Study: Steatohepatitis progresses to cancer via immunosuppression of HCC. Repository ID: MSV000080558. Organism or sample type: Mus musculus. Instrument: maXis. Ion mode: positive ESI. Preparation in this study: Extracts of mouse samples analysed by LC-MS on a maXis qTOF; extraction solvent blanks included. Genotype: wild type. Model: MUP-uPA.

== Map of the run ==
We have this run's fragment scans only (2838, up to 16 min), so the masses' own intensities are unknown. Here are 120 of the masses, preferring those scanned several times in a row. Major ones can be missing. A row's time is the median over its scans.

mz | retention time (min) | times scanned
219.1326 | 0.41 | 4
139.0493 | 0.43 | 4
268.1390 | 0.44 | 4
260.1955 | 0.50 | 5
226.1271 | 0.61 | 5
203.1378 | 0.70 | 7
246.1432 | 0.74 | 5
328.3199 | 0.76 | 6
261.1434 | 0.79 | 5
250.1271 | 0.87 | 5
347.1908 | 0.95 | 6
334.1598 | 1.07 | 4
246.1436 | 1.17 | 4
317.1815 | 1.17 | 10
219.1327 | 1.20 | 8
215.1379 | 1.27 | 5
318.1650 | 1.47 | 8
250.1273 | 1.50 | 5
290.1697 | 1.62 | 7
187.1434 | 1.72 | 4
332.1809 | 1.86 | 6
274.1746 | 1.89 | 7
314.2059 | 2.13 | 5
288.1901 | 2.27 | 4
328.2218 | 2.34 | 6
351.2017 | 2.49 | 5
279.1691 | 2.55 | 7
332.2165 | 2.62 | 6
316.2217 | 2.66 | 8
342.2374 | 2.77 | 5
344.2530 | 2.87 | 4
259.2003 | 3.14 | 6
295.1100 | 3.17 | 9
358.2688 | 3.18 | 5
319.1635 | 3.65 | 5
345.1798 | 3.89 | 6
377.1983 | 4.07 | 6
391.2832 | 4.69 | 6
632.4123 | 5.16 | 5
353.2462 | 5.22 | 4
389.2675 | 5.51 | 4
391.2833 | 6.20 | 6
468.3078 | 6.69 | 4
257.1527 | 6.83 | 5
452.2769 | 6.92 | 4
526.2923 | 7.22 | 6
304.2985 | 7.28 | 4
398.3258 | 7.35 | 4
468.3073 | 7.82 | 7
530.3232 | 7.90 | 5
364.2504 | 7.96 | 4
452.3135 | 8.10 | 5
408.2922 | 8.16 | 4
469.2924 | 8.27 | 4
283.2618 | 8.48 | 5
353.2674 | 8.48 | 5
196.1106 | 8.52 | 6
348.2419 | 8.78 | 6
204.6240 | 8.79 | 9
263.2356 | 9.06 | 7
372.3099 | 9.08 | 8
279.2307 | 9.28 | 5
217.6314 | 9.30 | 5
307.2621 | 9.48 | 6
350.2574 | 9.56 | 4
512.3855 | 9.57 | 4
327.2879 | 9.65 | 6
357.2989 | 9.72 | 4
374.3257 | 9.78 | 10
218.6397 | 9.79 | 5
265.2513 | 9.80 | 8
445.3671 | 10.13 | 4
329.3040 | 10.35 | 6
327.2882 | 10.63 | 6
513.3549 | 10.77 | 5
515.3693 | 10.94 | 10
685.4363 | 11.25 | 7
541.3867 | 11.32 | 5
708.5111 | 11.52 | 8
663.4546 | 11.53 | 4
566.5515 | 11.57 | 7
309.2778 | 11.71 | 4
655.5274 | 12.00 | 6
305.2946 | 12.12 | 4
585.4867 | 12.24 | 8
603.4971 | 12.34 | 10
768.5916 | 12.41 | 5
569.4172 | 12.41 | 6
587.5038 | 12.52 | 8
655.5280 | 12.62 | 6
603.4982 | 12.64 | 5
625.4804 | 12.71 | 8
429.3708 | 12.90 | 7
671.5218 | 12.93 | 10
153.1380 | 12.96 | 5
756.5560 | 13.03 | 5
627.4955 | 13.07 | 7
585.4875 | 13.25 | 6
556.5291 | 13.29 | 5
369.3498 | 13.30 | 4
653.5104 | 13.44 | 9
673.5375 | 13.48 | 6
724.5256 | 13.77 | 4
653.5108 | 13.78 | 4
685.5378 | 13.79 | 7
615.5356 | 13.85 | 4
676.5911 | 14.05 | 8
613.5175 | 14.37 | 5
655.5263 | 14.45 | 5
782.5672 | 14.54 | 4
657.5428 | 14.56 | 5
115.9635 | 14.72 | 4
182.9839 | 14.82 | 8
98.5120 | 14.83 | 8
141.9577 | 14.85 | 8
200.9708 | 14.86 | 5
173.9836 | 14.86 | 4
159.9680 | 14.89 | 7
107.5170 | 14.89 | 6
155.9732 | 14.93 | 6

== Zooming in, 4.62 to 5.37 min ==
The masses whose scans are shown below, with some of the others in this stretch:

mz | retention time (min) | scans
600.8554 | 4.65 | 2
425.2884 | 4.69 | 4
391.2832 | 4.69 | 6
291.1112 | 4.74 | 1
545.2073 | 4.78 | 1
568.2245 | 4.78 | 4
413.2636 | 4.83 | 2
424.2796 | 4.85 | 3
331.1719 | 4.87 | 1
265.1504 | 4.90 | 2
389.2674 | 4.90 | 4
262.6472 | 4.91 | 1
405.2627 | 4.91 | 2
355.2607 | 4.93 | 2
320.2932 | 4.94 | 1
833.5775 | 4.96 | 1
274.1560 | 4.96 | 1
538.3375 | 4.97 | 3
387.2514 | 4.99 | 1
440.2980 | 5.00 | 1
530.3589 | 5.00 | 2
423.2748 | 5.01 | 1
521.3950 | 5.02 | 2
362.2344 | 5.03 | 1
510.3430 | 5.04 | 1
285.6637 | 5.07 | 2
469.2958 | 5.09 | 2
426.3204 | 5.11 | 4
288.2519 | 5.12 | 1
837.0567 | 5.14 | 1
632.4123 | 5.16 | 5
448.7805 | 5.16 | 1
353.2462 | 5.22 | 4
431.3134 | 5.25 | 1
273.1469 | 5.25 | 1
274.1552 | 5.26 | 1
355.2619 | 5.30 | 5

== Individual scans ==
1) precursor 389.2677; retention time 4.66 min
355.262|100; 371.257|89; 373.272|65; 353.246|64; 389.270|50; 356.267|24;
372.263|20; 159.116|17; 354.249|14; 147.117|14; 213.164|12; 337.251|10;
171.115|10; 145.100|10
Composition C24H37O4+; not identified further. Possibly formed in the source.

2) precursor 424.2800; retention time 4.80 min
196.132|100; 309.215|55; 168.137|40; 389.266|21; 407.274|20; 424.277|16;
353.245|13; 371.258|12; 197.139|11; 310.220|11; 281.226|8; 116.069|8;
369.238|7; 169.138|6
Likely formula C22H37N3O5 ([M+H]+, ion C22H38N3O5+).
Assigned peaks: 116.069: C5H10NO2+ | 168.137: C10H18NO+ | 196.132: C11H18NO2+ | 281.226: C21H29+ | 309.215: C17H29N2O3+ | 369.238: C19H33N2O5+ | 424.277: precursor

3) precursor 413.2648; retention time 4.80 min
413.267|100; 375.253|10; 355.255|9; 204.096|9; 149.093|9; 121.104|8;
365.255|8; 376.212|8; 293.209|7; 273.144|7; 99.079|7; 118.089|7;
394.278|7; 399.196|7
Ion formula probably C24H38NaO4+. A better scan would help confirm this.

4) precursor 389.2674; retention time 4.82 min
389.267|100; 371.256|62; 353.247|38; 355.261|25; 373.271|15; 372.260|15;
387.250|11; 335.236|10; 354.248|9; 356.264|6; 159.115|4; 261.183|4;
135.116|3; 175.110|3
Composition C24H37O4+; not identified further. Likely class: Steroids and steroid derivatives.
Assigned peaks: 135.116: C10H15+ | 159.115: C12H15+ | 175.110: C12H15O+ | 261.183: C17H25O2+ | 335.236: C24H31O+ | 353.247: C24H33O2+ | 371.256: C24H35O3+ | 389.267: precursor

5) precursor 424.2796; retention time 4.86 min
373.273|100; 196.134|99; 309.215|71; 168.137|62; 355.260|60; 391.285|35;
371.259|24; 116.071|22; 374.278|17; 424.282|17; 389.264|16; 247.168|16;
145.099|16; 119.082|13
Ion formula probably C24H39O6+. The selected precursor is its M+1 isotope peak.

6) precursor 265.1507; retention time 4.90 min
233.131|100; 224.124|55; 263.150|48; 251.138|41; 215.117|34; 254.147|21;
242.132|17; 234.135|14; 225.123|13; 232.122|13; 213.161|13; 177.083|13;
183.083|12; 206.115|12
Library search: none. No confident formula.

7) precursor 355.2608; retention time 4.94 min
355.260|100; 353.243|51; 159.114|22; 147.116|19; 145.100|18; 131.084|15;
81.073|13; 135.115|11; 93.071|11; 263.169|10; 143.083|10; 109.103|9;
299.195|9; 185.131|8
Ion formula probably C24H35O2+.

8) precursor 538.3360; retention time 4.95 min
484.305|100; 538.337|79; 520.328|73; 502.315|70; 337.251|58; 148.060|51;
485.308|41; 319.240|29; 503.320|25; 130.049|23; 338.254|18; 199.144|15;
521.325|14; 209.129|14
Tentative: Glu-CA (C29H47NO8, [M+H]+), C1C2C(C(O)CC3CC(O)CCC32C)C2CCC(C(C)CCC(=O)NC(CCC(=O)O)C(=O)O)C2(C)C1O, or a close isomer.
Assigned peaks: 130.049: C5H8NO3+ | 148.060: C5H10NO4+ | 484.305: C29H42NO5+ | 502.315: C29H44NO6+ | 520.328: C29H46NO7+ | 538.337: precursor

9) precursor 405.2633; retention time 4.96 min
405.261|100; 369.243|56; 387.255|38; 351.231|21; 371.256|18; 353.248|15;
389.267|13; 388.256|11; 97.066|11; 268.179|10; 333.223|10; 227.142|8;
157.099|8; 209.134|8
Composition C24H37O5+; not identified further. Likely class: Steroids and steroid derivatives.
Assigned peaks: 97.066: C6H9O+ | 157.099: C12H13+ | 227.142: C16H19O+ | 333.223: C24H29O+ | 351.231: C24H31O2+ | 369.243: C24H33O3+ | 387.255: C24H35O4+ | 405.261: precursor

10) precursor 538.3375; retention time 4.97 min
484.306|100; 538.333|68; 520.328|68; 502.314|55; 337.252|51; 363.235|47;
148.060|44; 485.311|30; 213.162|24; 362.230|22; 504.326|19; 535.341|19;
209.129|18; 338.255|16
[M+H]+ of C29H47NO8; probably Glu-CA, CC(CCC(=O)NC(CCC(=O)O)C(=O)O)C1CCC2C3C(O)CC4CC(O)CCC4(C)C3CC(O)C12C or a near isomer.
Ranked candidates for C29H47NO8 [M+H]+: Glu-CA, CC(CCC(=O)NC(CCC(=O)O)C(=O)O)C1CCC2C3C(O)CC4CC(O)CCC4(C)C3CC(O)C12C, p=19% | none of these, p=81%
Assigned peaks: 148.060: C5H10NO4+ | 213.162: C16H21+ | 362.230: C21H32NO4+ | 363.235: C18H35O7+ | 484.306: C29H42NO5+ | 502.314: C29H44NO6+ | 520.328: C29H46NO7+ | 538.333: precursor

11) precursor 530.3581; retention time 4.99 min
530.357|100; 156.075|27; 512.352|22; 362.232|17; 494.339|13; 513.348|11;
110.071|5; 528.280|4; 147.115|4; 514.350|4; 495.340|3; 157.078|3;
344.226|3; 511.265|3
Tentatively His-CDCA, CC(CCC(=O)NC(Cc1cnc[nH]1)C(=O)O)C1CCC2C3C(O)CC4CC(O)CCC4(C)C3CCC12C or a related isomer (C30H47N3O5, [M+H]+). Likely class: Steroids and steroid derivatives.
Ranked candidates for C30H47N3O5 [M+H]+: His-CDCA, CC(CCC(=O)NC(Cc1cnc[nH]1)C(=O)O)C1CCC2C3C(O)CC4CC(O)CCC4(C)C3CCC12C, p=21% | His-DCA, CC(CCC(=O)NC(Cc1cnc[nH]1)C(=O)O)C1CCC2C3CCC4CC(O)CCC4(C)C3CC(O)C12C, p=9% | none of these, p=70%
Assigned peaks: 110.071: C5H8N3+ | 147.115: C11H15+ | 156.075: C6H10N3O2+ | 362.232: C21H32NO4+ | 494.339: C30H44N3O3+ | 530.357: precursor

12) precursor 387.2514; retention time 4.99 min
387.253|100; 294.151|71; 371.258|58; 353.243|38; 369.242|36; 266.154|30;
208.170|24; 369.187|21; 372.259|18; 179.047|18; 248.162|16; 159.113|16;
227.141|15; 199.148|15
Ion formula probably C24H35O4+. Possibly formed in the source.

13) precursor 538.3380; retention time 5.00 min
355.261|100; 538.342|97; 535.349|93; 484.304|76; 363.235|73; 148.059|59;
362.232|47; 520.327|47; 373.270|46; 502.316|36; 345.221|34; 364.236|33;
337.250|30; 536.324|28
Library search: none. No confident formula. Precursor loses H2O to 520.327, 2 H2O to 502.316, 3 H2O to 484.304.

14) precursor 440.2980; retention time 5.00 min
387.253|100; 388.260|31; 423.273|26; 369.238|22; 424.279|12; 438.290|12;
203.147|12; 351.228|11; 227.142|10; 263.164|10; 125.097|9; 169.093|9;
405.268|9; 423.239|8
Ion formula probably C24H42NO6+. Likely class: Steroids and steroid derivatives.
Ranked candidates for C24H38O6 [M+NH4]+: CC(CCC(=O)O)C1CCC2C3C(O)CC4CC(O)CCC4(C)C3C(=O)C(O)C12C, p=7% | CC(CCC(=O)O)C1CCC2C(C(=O)O)C(C3(C)CCCCC3C(=O)O)CCC12C, p=3% | none of these, p=90%
Assigned peaks: 227.142: C16H19O+ | 263.164: C16H23O3+ | 351.228: C24H31O2+ | 369.238: C24H33O3+ | 387.253: C24H35O4+ | 423.273: C24H39O6+

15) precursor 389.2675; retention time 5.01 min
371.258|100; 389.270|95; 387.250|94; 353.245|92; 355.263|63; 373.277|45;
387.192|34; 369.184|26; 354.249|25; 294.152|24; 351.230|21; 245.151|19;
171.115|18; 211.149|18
Composition C24H37O4+; not identified further. Possibly formed in the source.

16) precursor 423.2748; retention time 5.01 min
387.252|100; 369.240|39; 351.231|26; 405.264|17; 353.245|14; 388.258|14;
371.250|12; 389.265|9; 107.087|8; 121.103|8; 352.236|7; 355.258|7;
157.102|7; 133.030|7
Likely formula C24H38O6 ([M+H]+, ion C24H39O6+). Likely class: Steroids and steroid derivatives.
Ranked candidates for C24H38O6 [M+H]+: CC(CCC(=O)O)C1CCC2C3C(=O)C(O)C4CC(O)CCC4(C)C3CC(O)C12C, p=8% | CC(CCC(=O)O)C1CCC2C3C(O)CC4CC(O)CCC4(C)C3C(=O)C(O)C12C, p=4% | none of these, p=88%
Assigned peaks: 157.102: C12H13+ | 351.231: C24H31O2+ | 369.240: C24H33O3+ | 387.252: C24H35O4+ | 405.264: C24H37O5+

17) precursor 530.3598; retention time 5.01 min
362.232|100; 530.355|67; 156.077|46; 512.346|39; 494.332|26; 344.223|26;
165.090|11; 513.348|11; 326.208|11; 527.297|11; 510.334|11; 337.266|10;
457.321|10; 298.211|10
Likely formula C30H47N3O5 ([M+H]+, ion C30H48N3O5+). Likely class: Steroids and steroid derivatives. A better scan would help confirm this.
Ranked candidates for C30H47N3O5 [M+H]+: CC(CCC(=O)O)C1CCC2C3C(O)CC4CC(NC(Cc5cnc[nH]5)C(=O)O)CCC4(C)C3CCC12C, p=6% | His-CDCA, CC(CCC(=O)NC(Cc1cnc[nH]1)C(=O)O)C1CCC2C3C(O)CC4CC(O)CCC4(C)C3CCC12C, p=4% | none of these, p=90%
Assigned peaks: 156.077: C6H10N3O2+ | 165.090: C10H13O2+ | 298.211: C15H28N3O3+ | 337.266: C16H37N2O5+ | 344.223: C21H30NO3+ | 362.232: C21H32NO4+ | 494.332: C30H44N3O3+ | 512.346: C30H46N3O4+ | 530.355: precursor

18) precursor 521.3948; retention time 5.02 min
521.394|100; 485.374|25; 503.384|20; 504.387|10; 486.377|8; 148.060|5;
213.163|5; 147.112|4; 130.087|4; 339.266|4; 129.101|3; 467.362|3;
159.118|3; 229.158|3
Level 3: C30H52N2O5 | [M+H]+ | Lys-DCA or isomer | CC(CCC(=O)NC(CCCCN)C(=O)O)C1CCC2C3CCC4CC(O)CCC4(C)C3CC(O)C12C The isomer Lys-CDCA (CC(CCC(=O)NC(CCCCN)C(=O)O)C1CCC2C3C(O)CC4CC(O)CCC4(C)C3CCC12C) fits about as well.
Assigned peaks: 129.101: C6H13N2O+ | 130.087: C6H12NO2+ | 147.112: C6H15N2O2+ | 213.163: C16H21+ | 229.158: C16H21O+ | 467.362: C30H47N2O2+ | 485.374: C30H49N2O3+ | 503.384: C30H51N2O4+ | 521.394: precursor

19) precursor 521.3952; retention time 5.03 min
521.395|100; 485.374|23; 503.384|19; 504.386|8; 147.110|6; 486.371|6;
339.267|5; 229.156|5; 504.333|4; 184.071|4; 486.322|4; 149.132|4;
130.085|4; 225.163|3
Tentatively Lys-CDCA, CC(CCC(=O)NC(CCCCN)C(=O)O)C1CCC2C3C(O)CC4CC(O)CCC4(C)C3CCC12C or a related isomer (C30H52N2O5, [M+H]+). Likely class: Steroids and steroid derivatives.
Ranked candidates for C30H52N2O5 [M+H]+: Lys-CDCA, CC(CCC(=O)NC(CCCCN)C(=O)O)C1CCC2C3C(O)CC4CC(O)CCC4(C)C3CCC12C, p=9% | CC(CCC(=O)NCCCCC(N)C(=O)O)C1CCC2C3C(O)CC4CC(O)CCC4(C)C3CCC12C (in silico), p=4% | none of these, p=87%
Assigned peaks: 130.085: C6H12NO2+ | 149.132: C11H17+ | 225.163: C17H21+ | 229.156: C16H21O+ | 485.374: C30H49N2O3+ | 503.384: C30H51N2O4+ | 521.395: precursor

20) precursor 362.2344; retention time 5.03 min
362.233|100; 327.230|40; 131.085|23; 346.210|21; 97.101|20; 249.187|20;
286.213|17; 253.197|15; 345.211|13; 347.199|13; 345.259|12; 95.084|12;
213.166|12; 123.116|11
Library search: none. No confident formula. Small ions: 131.085 C10H11+, 97.101 C7H13+.

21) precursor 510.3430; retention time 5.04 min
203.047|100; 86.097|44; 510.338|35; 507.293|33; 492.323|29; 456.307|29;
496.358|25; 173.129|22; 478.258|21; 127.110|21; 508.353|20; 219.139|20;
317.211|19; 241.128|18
Composition C28H48NO7+; not identified further. A better scan would help confirm this.

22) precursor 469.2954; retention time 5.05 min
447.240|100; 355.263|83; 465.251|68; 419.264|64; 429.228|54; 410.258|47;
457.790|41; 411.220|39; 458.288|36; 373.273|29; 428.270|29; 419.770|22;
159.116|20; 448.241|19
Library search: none. No confident formula.

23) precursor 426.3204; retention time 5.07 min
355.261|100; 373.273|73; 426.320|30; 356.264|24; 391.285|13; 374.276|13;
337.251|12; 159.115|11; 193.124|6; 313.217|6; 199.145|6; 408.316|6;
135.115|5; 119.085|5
C24H40O5, [M+NH4]+: cholic acid or an isomer (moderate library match). CC(CCC(=O)O)C1CCC2C3C(O)CC4CC(O)CCC4(C)C3CC(O)C12C. Class: Lipids and lipid-like molecules > Steroids and steroid derivatives.
Assigned peaks: 119.085: C9H11+ | 159.115: C12H15+ | 337.251: C24H33O+ | 355.261: C24H35O2+ | 373.273: C24H37O3+ | 391.285: C24H39O4+ | 426.320: precursor

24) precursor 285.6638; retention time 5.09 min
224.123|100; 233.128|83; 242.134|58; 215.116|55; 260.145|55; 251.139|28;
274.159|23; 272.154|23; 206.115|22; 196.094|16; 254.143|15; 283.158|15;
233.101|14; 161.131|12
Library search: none. No confident formula.

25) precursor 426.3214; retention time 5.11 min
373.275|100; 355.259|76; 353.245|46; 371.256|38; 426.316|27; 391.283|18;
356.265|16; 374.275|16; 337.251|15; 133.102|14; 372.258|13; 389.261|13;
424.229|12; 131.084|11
[M+NH4]+ of C24H40O5; probably cholic acid, CC(CCC(=O)O)C1CCC2C3C(O)CC4CC(O)CCC4(C)C3CC(O)C12C or a near isomer.
Ranked candidates for C24H40O5 [M+NH4]+: cholic acid, CC(CCC(=O)O)C1CCC2C3C(O)CC4CC(O)CCC4(C)C3CC(O)C12C, p=23% | Muricholic acid, CC(CCC(=O)O)C1CCC2C3C(O)C(O)C4CC(O)CCC4(C)C3CCC12C, p=11% | 1,3,12-Trihydroxycholan-24-oic acid, CC(CCC(=O)O)C1CCC2C3CCC4CC(O)CC(O)C4(C)C3CC(O)C12C, p=3% | 6a,12a-Dihydroxylithocholic acid, CC(CCC(=O)O)C1CCC2C3CC(O)C4CC(O)CCC4(C)C3CC(O)C12C, p=3% | none of these, p=60%
Assigned peaks: 131.084: C10H11+ | 133.102: C10H13+ | 337.251: C24H33O+ | 355.259: C24H35O2+ | 373.275: C24H37O3+ | 391.283: C24H39O4+ | 426.316: precursor

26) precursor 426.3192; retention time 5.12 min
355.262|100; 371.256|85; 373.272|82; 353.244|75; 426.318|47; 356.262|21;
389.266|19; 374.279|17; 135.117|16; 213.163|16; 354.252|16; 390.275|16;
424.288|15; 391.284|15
Tentatively cholic acid, CC(CCC(=O)O)C1CCC2C3C(O)CC4CC(O)CCC4(C)C3CC(O)C12C or a related isomer (C24H40O5, [M+NH4]+). Likely class: Steroids and steroid derivatives.
Ranked candidates for C24H40O5 [M+NH4]+: cholic acid, CC(CCC(=O)O)C1CCC2C3C(O)CC4CC(O)CCC4(C)C3CC(O)C12C, p=36% | 1,3,12-Trihydroxycholan-24-oic acid, CC(CCC(=O)O)C1CCC2C3CCC4CC(O)CC(O)C4(C)C3CC(O)C12C, p=5% | none of these, p=59%
Assigned peaks: 135.117: C10H15+ | 213.163: C16H21+ | 355.262: C24H35O2+ | 373.272: C24H37O3+ | 391.284: C24H39O4+ | 426.318: precursor

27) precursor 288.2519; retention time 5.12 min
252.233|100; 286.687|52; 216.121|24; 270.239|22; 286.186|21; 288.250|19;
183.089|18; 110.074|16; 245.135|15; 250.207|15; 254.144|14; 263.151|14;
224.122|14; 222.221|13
Ion formula probably C16H34NO3+. Some main peaks are unassigned, so the spectrum may be mixed.

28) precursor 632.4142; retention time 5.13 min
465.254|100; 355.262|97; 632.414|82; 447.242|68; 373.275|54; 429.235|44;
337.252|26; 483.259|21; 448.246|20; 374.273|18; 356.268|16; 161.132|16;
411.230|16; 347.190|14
Ion formula probably C36H58NO8+. A better scan would help confirm this.
Assigned peaks: 161.132: C12H17+ | 337.252: C24H33O+ | 355.262: C24H35O2+ | 373.275: C24H37O3+ | 632.414: precursor

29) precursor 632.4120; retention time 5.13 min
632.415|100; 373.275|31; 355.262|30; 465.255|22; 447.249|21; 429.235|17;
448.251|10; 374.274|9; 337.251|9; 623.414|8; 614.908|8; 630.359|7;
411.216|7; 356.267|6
Ion formula probably C36H58NO8+. A better scan would help confirm this.

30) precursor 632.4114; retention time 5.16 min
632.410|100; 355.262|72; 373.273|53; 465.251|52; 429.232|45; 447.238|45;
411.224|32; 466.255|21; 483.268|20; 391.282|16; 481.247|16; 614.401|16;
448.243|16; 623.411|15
Ion formula probably C36H58NO8+. A better scan would help confirm this.
Assigned peaks: 355.262: C24H35O2+ | 373.273: C24H37O3+ | 391.282: C24H39O4+ | 447.238: C25H35O7+ | 614.401: C36H56NO7+ | 632.410: precursor

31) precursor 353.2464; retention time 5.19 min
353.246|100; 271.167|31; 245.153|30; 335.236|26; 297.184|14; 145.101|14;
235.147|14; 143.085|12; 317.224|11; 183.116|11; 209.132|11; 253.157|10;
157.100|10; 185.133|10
Composition C24H33O2+; not identified further. Likely class: Steroids and steroid derivatives.
Assigned peaks: 143.085: C11H11+ | 145.101: C11H13+ | 157.100: C12H13+ | 183.116: C14H15+ | 185.133: C14H17+ | 209.132: C16H17+ | 235.147: C18H19+ | 245.153: C16H21O2+ | 253.157: C18H21O+ | 271.167: C18H23O2+ | 297.184: C20H25O2+ | 317.224: C24H29+ | 335.236: C24H31O+ | 353.246: precursor

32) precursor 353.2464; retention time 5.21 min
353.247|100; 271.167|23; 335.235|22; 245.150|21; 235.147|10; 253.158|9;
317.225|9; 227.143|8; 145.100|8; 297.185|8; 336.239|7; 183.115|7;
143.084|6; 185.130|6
Composition C24H33O2+; not identified further. Likely class: Steroids and steroid derivatives.
Assigned peaks: 143.084: C11H11+ | 145.100: C11H13+ | 183.115: C14H15+ | 185.130: C14H17+ | 227.143: C16H19O+ | 235.147: C18H19+ | 245.150: C16H21O2+ | 253.158: C18H21O+ | 271.167: C18H23O2+ | 297.185: C20H25O2+ | 317.225: C24H29+ | 335.235: C24H31O+ | 353.247: precursor

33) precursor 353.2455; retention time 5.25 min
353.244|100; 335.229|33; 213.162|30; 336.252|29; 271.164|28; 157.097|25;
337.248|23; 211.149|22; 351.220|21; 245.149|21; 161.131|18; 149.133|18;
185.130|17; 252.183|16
Ion formula probably C24H33O2+.

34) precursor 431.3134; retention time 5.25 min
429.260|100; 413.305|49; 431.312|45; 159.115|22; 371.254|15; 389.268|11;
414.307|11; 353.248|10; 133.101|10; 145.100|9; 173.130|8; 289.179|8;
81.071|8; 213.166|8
Ion formula probably C27H43O4+.
Assigned peaks: 81.071: C6H9+ | 133.101: C10H13+ | 145.100: C11H13+ | 159.115: C12H15+ | 173.130: C13H17+ | 289.179: C18H25O3+ | 353.248: C24H33O2+ | 371.254: C24H35O3+ | 389.268: C24H37O4+ | 413.305: C27H41O3+ | 431.312: precursor

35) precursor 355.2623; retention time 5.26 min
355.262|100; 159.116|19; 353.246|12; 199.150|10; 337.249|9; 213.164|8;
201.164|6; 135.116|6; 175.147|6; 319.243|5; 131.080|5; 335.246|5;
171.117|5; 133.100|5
Composition C24H35O2+; not identified further. Likely class: Steroids and steroid derivatives.
Ranked candidates for C24H38O4 [M+H-2H2O]+: CC(CCC(=O)O)C1CCC2C3CC(=O)C4CC(O)CCC4(C)C3CCC12C, p=8% | 7alpha-hydroxy-3-oxo-5beta-cholan-24-oate, CC(CCC(=O)O)C1CCC2C3C(O)CC4CC(=O)CCC4(C)C3CCC12C, p=7% | none of these, p=85%
Assigned peaks: 133.100: C10H13+ | 135.116: C10H15+ | 159.116: C12H15+ | 171.117: C13H15+ | 175.147: C13H19+ | 201.164: C15H21+ | 213.164: C16H21+ | 319.243: C24H31+ | 337.249: C24H33O+ | 355.262: precursor

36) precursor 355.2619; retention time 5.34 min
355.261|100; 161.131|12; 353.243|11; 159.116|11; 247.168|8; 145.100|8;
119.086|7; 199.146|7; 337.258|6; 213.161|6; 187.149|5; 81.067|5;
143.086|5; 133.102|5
Ion formula probably C24H35O2+.
Assigned peaks: 119.086: C9H11+ | 133.102: C10H13+ | 143.086: C11H11+ | 145.100: C11H13+ | 159.116: C12H15+ | 161.131: C12H17+ | 187.149: C14H19+ | 199.146: C15H19+ | 213.161: C16H21+ | 247.168: C16H23O2+ | 355.261: precursor

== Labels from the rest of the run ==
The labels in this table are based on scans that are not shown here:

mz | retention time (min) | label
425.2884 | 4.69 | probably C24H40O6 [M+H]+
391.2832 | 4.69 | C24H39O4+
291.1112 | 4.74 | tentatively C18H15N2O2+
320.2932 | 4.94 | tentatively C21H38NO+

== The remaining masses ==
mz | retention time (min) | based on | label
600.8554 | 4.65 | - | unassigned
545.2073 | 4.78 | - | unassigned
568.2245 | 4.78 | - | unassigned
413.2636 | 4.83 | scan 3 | tentatively C24H38NaO4+
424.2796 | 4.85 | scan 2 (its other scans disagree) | probably C22H37N3O5 [M+H]+
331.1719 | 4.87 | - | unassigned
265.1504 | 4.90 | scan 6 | unassigned
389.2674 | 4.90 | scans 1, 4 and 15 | probably C24H37O4+
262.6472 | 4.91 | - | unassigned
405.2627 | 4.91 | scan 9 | C24H37O5+
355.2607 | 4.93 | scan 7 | tentatively C24H35O2+
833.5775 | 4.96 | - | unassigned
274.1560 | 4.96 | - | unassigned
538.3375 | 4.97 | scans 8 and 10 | likely Glu-CA or an isomer, C29H47NO8 [M+H]+
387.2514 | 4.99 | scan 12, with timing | probably [M+H-2H2O]+ of the molecule that gives 423.2748 (C24H38O6)
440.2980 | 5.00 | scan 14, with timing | probably [M+NH4]+ of the molecule that gives 423.2748 (C24H38O6)
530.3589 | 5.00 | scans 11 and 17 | tentatively His-CDCA or an isomer, C30H47N3O5 [M+H]+
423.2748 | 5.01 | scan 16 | probably C24H38O6 [M+H]+
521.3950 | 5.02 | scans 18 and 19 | tentatively Lys-DCA or an isomer, C30H52N2O5 [M+H]+
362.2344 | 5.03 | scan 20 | unassigned
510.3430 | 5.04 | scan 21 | probably C28H48NO7+
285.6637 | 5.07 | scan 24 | unassigned
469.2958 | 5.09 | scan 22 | unassigned
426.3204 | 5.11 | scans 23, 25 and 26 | likely cholic acid or an isomer, C24H40O5 [M+NH4]+
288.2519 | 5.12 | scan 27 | tentatively C16H34NO3+ (the spectrum may be mixed)
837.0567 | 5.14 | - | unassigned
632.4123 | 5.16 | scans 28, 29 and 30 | tentatively C36H58NO8+
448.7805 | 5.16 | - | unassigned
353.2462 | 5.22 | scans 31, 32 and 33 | C24H33O2+
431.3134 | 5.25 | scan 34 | tentatively C27H43O4+
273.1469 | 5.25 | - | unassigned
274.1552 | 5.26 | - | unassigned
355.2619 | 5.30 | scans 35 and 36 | C24H35O2+

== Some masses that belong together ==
- At 5.01 min, 3 masses probably come from one molecule, C24H38O6: 423.2748 [M+H]+, 440.2980 [M+NH4]+ and 387.2514 [M+H-2H2O]+.